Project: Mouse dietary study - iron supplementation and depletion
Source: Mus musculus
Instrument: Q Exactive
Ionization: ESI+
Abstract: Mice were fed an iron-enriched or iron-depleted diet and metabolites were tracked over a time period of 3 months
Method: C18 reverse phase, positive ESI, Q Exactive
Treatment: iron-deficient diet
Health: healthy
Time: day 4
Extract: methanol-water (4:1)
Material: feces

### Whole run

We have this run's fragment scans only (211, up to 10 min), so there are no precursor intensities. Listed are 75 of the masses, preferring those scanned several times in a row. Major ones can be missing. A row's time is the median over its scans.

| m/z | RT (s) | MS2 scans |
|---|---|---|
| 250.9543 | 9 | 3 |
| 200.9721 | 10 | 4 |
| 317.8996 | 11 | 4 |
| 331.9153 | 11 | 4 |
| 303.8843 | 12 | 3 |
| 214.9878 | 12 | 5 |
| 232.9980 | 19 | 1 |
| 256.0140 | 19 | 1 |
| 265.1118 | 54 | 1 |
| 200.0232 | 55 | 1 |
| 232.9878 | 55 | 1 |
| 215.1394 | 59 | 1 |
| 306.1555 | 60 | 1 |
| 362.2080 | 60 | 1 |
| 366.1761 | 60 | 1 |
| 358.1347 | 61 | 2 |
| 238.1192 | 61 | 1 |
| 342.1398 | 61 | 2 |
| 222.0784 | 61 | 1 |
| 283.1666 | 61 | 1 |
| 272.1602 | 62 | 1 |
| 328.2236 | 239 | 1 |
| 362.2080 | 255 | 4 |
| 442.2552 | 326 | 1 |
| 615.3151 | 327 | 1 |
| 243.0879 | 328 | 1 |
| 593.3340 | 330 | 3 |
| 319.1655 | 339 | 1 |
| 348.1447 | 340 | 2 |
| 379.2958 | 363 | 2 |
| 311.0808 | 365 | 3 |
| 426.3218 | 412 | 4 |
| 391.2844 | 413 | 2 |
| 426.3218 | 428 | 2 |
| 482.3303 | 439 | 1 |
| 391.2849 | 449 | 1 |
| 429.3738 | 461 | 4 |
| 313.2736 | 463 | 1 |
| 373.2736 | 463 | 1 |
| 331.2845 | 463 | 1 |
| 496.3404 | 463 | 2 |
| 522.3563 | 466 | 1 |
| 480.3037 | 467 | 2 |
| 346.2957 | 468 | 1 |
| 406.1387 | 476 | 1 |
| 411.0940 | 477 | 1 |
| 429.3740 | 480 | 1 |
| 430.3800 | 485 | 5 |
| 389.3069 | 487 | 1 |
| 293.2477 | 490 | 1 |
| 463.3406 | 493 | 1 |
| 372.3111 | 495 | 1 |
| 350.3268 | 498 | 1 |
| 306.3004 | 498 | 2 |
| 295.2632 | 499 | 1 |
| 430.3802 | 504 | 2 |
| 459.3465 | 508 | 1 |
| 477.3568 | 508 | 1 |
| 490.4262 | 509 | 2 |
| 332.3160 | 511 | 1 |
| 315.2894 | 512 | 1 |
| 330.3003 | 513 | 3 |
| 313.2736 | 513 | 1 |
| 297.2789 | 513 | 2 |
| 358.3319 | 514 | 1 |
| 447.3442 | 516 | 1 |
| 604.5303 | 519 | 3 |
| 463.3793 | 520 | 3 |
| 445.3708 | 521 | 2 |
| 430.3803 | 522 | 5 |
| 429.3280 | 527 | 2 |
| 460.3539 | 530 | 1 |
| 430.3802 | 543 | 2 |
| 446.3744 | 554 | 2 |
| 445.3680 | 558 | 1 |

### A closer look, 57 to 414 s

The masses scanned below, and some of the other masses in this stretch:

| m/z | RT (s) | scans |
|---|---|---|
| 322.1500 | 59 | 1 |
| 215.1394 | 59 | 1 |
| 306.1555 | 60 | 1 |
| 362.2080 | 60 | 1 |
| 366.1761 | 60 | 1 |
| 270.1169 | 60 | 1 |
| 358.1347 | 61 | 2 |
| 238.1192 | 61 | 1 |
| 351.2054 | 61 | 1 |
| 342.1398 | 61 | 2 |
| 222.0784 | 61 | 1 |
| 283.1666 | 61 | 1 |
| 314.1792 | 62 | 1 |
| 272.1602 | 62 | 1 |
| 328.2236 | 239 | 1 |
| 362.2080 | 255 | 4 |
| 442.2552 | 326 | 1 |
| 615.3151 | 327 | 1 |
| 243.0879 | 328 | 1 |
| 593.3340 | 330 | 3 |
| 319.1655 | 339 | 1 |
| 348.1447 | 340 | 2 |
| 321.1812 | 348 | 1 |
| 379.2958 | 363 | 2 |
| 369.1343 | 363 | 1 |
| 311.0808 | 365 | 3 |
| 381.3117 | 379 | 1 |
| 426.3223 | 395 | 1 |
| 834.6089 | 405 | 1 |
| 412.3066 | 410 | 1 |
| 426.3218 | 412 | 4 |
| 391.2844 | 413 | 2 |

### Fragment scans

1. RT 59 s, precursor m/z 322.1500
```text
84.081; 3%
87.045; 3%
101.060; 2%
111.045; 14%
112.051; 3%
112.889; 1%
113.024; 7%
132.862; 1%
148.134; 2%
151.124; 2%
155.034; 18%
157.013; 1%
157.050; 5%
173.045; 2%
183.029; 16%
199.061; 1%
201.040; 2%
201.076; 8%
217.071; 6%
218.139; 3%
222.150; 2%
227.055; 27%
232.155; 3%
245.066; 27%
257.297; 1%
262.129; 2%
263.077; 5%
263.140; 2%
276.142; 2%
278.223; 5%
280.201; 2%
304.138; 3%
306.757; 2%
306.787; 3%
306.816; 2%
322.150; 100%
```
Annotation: Tentative composition C13H24NO8+.
Fragment ions:
  84.081: C5H10N+
  87.045: C4H7O2+
  101.060: C5H9O2+
  111.045: C6H7O2+
  113.024: C5H5O3+
  148.134: C7H18NO2+
  155.034: C7H7O4+
  157.013: C6H5O5+
  157.050: C7H9O4+
  173.045: C7H9O5+
  201.076: C9H13O5+
  217.071: C9H13O6+
  218.139: C10H20NO4+
  227.055: C10H11O6+
  232.155: C11H22NO4+
  245.066: C10H13O7+
  262.129: C11H20NO6+
  263.077: C10H15O8+
  322.150: C13H24NO8+ (precursor)

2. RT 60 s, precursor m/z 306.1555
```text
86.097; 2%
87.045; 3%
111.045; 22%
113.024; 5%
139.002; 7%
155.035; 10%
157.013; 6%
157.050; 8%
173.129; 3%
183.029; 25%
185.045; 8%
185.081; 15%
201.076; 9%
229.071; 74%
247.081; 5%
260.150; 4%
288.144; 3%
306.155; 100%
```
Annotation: Tentative composition C13H24NO7+.
Fragment ions:
  111.045: C6H7O2+
  113.024: C5H5O3+
  155.035: C7H7O4+
  157.013: C6H5O5+
  157.050: C7H9O4+
  185.081: C9H13O4+
  201.076: C9H13O5+
  229.071: C10H13O6+
  247.081: C10H15O7+
  260.150: C12H22NO5+
  288.144: C13H22NO6+
  306.155: C13H24NO7+ (precursor)

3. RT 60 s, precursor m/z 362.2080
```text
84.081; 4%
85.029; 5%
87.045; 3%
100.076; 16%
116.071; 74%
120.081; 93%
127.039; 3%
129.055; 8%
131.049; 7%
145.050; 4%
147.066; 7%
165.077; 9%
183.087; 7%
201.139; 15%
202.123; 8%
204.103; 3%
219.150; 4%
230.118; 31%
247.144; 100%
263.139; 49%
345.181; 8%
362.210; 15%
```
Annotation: [M+H]+ of C19H27N3O4; a weak lead is Val-Phe-Pro, CC(C)C(N)C(=O)NC(Cc1ccccc1)C(=O)N1CCCC1C(=O)O or something close to it. Likely class: Carboxylic acids and derivatives.
Fragment ions:
  85.029: C4H5O2+
  100.076: C5H10NO+
  116.071: C5H10NO2+
  120.081: C8H10N+
  129.055: C6H9O3+
  131.049: C9H7O+
  147.066: C6H11O4+
  201.139: C13H17N2+
  202.123: C13H16NO+
  230.118: C14H16NO2+
  247.144: C14H19N2O2+
  263.139: C14H19N2O3+
  345.181: C19H25N2O4+
  362.210: C19H28N3O4+ (precursor)

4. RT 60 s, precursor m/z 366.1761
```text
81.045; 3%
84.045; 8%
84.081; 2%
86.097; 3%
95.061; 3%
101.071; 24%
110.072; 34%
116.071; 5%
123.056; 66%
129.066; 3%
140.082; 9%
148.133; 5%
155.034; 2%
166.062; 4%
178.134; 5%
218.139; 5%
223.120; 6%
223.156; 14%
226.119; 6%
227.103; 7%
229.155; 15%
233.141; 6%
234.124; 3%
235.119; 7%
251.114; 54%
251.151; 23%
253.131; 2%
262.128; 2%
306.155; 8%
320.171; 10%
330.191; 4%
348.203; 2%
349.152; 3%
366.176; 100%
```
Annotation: Mass differences fit CH2O2 to 320.171, C2H4O2 to 306.155. Small ions: 148.133 C7H18NO2+, 140.082 C6H10N3O+, 123.056 C6H7N2O+, 116.071 C5H10NO2+, 101.071 C4H9N2O+, 86.097 C5H12N+, 84.045 C4H6NO+.

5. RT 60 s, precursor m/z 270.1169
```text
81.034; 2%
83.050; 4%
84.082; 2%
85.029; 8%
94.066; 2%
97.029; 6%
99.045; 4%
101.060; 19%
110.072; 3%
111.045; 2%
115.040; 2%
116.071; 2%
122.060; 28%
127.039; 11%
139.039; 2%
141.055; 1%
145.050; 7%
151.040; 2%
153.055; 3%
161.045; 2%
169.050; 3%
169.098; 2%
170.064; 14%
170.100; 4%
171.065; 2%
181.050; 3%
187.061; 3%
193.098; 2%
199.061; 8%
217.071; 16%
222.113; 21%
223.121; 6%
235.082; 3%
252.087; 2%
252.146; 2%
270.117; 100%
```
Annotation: Mass differences fit CH4S to 222.113. Small ions: 153.055 C8H9O3+, 141.055 C7H9O3+, 127.039 C6H7O3+, 122.060 C7H8NO+, 116.071 C5H10NO2+, 115.040 C5H7O3+, 111.045 C6H7O2+, 110.072 C5H8N3+, 101.060 C5H9O2+, 99.045 C5H7O2+, 97.029 C5H5O2+, 94.066 C6H8N+, 85.029 C4H5O2+, 84.082 C5H10N+, 83.050 C5H7O+, 81.034 C5H5O+. Formula candidates: C13H20NO3S+, score 0.20.

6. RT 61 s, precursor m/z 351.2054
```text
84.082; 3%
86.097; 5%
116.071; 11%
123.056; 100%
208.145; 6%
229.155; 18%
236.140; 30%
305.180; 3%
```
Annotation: Small ions: 123.056 C6H7N2O+, 116.071 C5H10NO2+, 86.097 C5H12N+.

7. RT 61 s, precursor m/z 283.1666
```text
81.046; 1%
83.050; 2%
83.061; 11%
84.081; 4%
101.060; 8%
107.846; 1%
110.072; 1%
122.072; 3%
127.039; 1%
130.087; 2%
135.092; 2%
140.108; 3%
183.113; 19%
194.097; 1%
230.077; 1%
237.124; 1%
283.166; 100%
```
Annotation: Small ions: 140.108 C8H14NO+, 135.092 C8H11N2+, 130.087 C6H12NO2+, 127.039 C6H7O3+, 101.060 C5H9O2+, 84.081 C5H10N+, 83.061 C4H7N2+, 83.050 C5H7O+, 81.046 C4H5N2+. Formula candidates: C14H23N2O4+, score 0.20.

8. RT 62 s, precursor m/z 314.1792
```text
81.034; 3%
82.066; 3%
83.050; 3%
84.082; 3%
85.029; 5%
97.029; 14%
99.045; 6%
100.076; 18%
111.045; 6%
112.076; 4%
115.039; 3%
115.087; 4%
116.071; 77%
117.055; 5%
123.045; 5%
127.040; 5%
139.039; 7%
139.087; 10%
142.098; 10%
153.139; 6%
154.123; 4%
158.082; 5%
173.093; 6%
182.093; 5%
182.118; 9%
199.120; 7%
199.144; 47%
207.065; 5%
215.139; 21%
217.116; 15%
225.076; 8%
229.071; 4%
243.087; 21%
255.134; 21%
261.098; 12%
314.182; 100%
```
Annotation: Small ions: 173.093 C7H13N2O3+, 158.082 C7H12NO3+, 154.123 C9H16NO+, 142.098 C6H12N3O+, 127.040 C6H7O3+, 123.045 C7H7O2+, 117.055 C5H9O3+, 116.071 C5H10NO2+, 115.087 C5H11N2O+, 112.076 C6H10NO+, 111.045 C6H7O2+, 100.076 C5H10NO+, 99.045 C5H7O2+, 97.029 C5H5O2+, 85.029 C4H5O2+.

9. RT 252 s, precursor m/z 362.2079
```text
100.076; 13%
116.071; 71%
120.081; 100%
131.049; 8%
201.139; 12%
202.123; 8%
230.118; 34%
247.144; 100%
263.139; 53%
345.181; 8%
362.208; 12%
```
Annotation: [M+H]+ of C19H27N3O4; a weak lead is Val-Phe-Pro, CC(C)C(N)C(=O)NC(Cc1ccccc1)C(=O)N1CCCC1C(=O)O or something close to it. Likely class: Carboxylic acids and derivatives.
Fragment ions:
  100.076: C5H10NO+
  116.071: C5H10NO2+
  120.081: C8H10N+
  131.049: C9H7O+
  201.139: C13H17N2+
  202.123: C13H16NO+
  230.118: C14H16NO2+
  247.144: C14H19N2O2+
  263.139: C14H19N2O3+
  345.181: C19H25N2O4+
  362.208: C19H28N3O4+ (precursor)

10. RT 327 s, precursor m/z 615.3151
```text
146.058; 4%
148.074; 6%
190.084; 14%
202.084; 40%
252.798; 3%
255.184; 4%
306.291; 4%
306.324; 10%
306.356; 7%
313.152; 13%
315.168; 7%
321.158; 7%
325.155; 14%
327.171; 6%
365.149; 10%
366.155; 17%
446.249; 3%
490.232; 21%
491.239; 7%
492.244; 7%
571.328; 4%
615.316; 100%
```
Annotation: [M+Na]+ of C33H44N4O6; best candidate, uncertain: Urobilinogen, CCC1=C(C)C(Cc2[nH]c(Cc3[nH]c(CC4NC(=O)C(C)=C4CC)c(C)c3CCC(=O)O)c(CCC(=O)O)c2C)NC1=O. Likely class: Tetrapyrroles and derivatives.
Fragment ions:
  146.058: C7H9NNaO+
  148.074: C7H11NNaO+
  190.084: C9H13NNaO2+
  202.084: C10H13NNaO2+
  255.184: C15H24N2Na+
  306.291: C19H36N3+
  325.155: C19H21N2O3+
  327.171: C19H23N2O3+
  365.149: C19H22N2NaO4+
  446.249: C32H32NO+
  490.232: C26H33N3NaO5+
  491.239: C26H34N3NaO5+•
  492.244: C32H32N2O3+•
  571.328: C32H44N4NaO4+
  615.316: C33H44N4NaO6+ (precursor)
Possible structures for C33H44N4O6 [M+Na]+ (probability):
  Urobilinogen, CCC1=C(C)C(Cc2[nH]c(Cc3[nH]c(CC4NC(=O)C(C)=C4CC)c(C)c3CCC(=O)O)c(CCC(=O)O)c2C)NC1=O, p=0.60
  CCC1=C(C)C(Cc2[nH]c(Cc3[nH]c(CC4NC(=O)C(CC)=C4C)c(C)c3CCC(=O)O)c(CCC(=O)O)c2C)NC1=O, p=0.04
  none of these, p=0.36

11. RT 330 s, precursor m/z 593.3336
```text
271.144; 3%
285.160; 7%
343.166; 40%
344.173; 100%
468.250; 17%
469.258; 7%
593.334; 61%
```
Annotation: Elutes with scan 10, and the two masses fit one molecule, C33H44N4O6, as [M+Na]+ there and [M+H]+ here. So this ion is probably C33H45N4O6+.
Fragment ions:
  285.160: C17H21N2O2+
  343.166: C19H23N2O4+
  344.173: C19H24N2O4+•
  468.250: C26H34N3O5+
  593.334: C33H45N4O6+ (precursor)
Possible structures for C33H44N4O6 [M+H]+ (probability):
  CCC1=C(C)C(Cc2[nH]c(C=C3N=C(CC4NC(=O)C(C)C4CC)C(C)=C3CCC(=O)O)c(CCC(=O)O)c2C)NC1=O (in silico), p=0.16
  none of these, p=0.84

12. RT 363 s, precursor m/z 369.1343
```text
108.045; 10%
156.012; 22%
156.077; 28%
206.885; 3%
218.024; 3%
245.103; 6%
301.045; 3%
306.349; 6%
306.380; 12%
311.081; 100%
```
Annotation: Small ions: 156.077 C6H10N3O2+, 108.045 C6H6NO+. Formula candidates: C14H21N6O4S+, score 0.29.

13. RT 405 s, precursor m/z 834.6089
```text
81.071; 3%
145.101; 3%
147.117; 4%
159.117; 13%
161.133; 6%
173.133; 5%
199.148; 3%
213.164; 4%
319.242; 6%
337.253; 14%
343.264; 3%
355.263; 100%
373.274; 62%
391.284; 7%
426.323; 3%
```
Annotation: Tentative composition C48H84NO10+.
Fragment ions:
  159.117: C12H15+
  161.133: C12H17+
  173.133: C13H17+
  319.242: C24H31+
  337.253: C24H33O+
  355.263: C24H35O2+
  373.274: C24H37O3+
  391.284: C24H39O4+

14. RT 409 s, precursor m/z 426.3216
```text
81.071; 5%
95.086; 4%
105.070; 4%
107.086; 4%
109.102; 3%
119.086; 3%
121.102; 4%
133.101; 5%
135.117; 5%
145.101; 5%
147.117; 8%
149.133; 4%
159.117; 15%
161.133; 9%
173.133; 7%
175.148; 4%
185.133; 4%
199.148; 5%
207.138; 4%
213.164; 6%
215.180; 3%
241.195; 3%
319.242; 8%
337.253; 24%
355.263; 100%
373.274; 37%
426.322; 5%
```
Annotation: Likely Muricholic acid, CC(CCC(=O)O)C1CCC2C3C(O)C(O)C4CC(O)CCC4(C)C3CCC12C (C24H40O5, [M+NH4]+). Likely class: Steroids and steroid derivatives.
Fragment ions:
  81.071: C6H9+
  95.086: C7H11+
  121.102: C9H13+
  133.101: C10H13+
  135.117: C10H15+
  145.101: C11H13+
  147.117: C11H15+
  149.133: C11H17+
  159.117: C12H15+
  161.133: C12H17+
  173.133: C13H17+
  199.148: C15H19+
  213.164: C16H21+
  337.253: C24H33O+
  355.263: C24H35O2+
  373.274: C24H37O3+
  426.322: C24H44NO5+ (precursor)
Possible structures for C24H40O5 [M+NH4]+ (probability):
  Muricholic acid, CC(CCC(=O)O)C1CCC2C3C(O)C(O)C4CC(O)CCC4(C)C3CCC12C, p=0.73
  CC(CCC(=O)O)C1CCC2C3C(O)CC4CC(O)CCC4(C)C3C(O)CC12C, p=0.05
  none of these, p=0.22

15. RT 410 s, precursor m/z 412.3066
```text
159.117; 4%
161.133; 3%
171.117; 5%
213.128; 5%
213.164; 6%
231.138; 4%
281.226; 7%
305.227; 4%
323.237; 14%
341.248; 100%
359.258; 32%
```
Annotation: [M+NH4]+ of C23H38O5; best candidate, uncertain: Norcholic acid, CC(CC(=O)O)C1CCC2C3C(O)CC4CC(O)CCC4(C)C3CC(O)C12C. Likely class: Steroids and steroid derivatives.
Fragment ions:
  171.117: C13H15+
  213.128: C15H17O+
  213.164: C16H21+
  281.226: C21H29+
  323.237: C23H31O+
  341.248: C23H33O2+
  359.258: C23H35O3+
Possible structures for C23H38O5 [M+NH4]+ (probability):
  Norcholic acid, CC(CC(=O)O)C1CCC2C3C(O)CC4CC(O)CCC4(C)C3CC(O)C12C, p=0.53
  CC(CCC(=O)O)C1CCC2C1C(O)CC1C2C(O)CC2CC(O)CCC21C, p=0.08
  CC(CCC(=O)O)C1CCC2C3C(O)CC4CC(O)CCC4C3CC(O)C12C, p=0.05
  Noravicholic acid, CC(CC(=O)O)C1C(O)CC2C3C(O)CC4CC(O)CCC4(C)C3CCC21C, p=0.04
  CC(CCC(=O)O)C1C(O)CC2C1CCC1C2C(O)CC2CC(O)CCC21C, p=0.04
  none of these, p=0.26

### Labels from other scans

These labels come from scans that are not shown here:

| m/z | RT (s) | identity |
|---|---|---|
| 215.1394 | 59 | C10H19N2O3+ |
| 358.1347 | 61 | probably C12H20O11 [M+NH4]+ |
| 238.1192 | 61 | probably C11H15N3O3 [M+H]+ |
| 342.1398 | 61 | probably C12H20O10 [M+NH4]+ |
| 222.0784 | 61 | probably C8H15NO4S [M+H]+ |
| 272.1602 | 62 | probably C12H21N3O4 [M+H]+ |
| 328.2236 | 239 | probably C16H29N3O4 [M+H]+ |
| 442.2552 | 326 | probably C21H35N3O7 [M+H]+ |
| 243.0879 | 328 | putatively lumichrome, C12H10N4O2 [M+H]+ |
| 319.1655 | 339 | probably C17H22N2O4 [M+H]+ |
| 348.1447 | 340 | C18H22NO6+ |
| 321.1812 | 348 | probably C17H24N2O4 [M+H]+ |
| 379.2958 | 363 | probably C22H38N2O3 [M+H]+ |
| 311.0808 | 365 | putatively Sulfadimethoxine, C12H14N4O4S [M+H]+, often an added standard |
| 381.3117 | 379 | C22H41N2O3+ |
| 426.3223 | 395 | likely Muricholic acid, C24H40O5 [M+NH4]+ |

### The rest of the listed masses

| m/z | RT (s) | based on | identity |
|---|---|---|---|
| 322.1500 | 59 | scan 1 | tentatively C13H24NO8+ |
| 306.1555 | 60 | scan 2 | tentatively C13H24NO7+ |
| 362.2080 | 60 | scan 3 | tentatively Val-Phe-Pro or an isomer, C19H27N3O4 [M+H]+ |
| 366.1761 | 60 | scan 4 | not assigned |
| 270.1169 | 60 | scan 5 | not assigned |
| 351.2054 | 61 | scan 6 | not assigned |
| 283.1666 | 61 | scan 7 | not assigned |
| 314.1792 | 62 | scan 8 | not assigned |
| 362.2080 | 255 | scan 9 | tentatively Val-Phe-Pro or an isomer, C19H27N3O4 [M+H]+ |
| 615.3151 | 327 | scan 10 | tentatively Urobilinogen, C33H44N4O6 [M+Na]+ |
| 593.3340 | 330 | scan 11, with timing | probably [M+H]+ of the molecule that gives 615.3151 (tentatively Urobilinogen) |
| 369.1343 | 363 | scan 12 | not assigned |
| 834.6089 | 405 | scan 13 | tentatively C48H84NO10+ |
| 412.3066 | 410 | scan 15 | tentatively Norcholic acid, C23H38O5 [M+NH4]+ |
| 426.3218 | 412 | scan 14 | likely Muricholic acid, C24H40O5 [M+NH4]+ |
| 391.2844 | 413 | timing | probably [M+H-H2O]+ of the molecule that gives 426.3218 (likely Muricholic acid) |

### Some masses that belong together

- At 327 s, 2 masses probably come from one molecule, tentatively Urobilinogen (C33H44N4O6): 615.3151 [M+Na]+ and 593.3340 [M+H]+.
- At 412 s, 2 masses probably come from one molecule, likely Muricholic acid (C24H40O5): 426.3218 [M+NH4]+ and 391.2844 [M+H-H2O]+.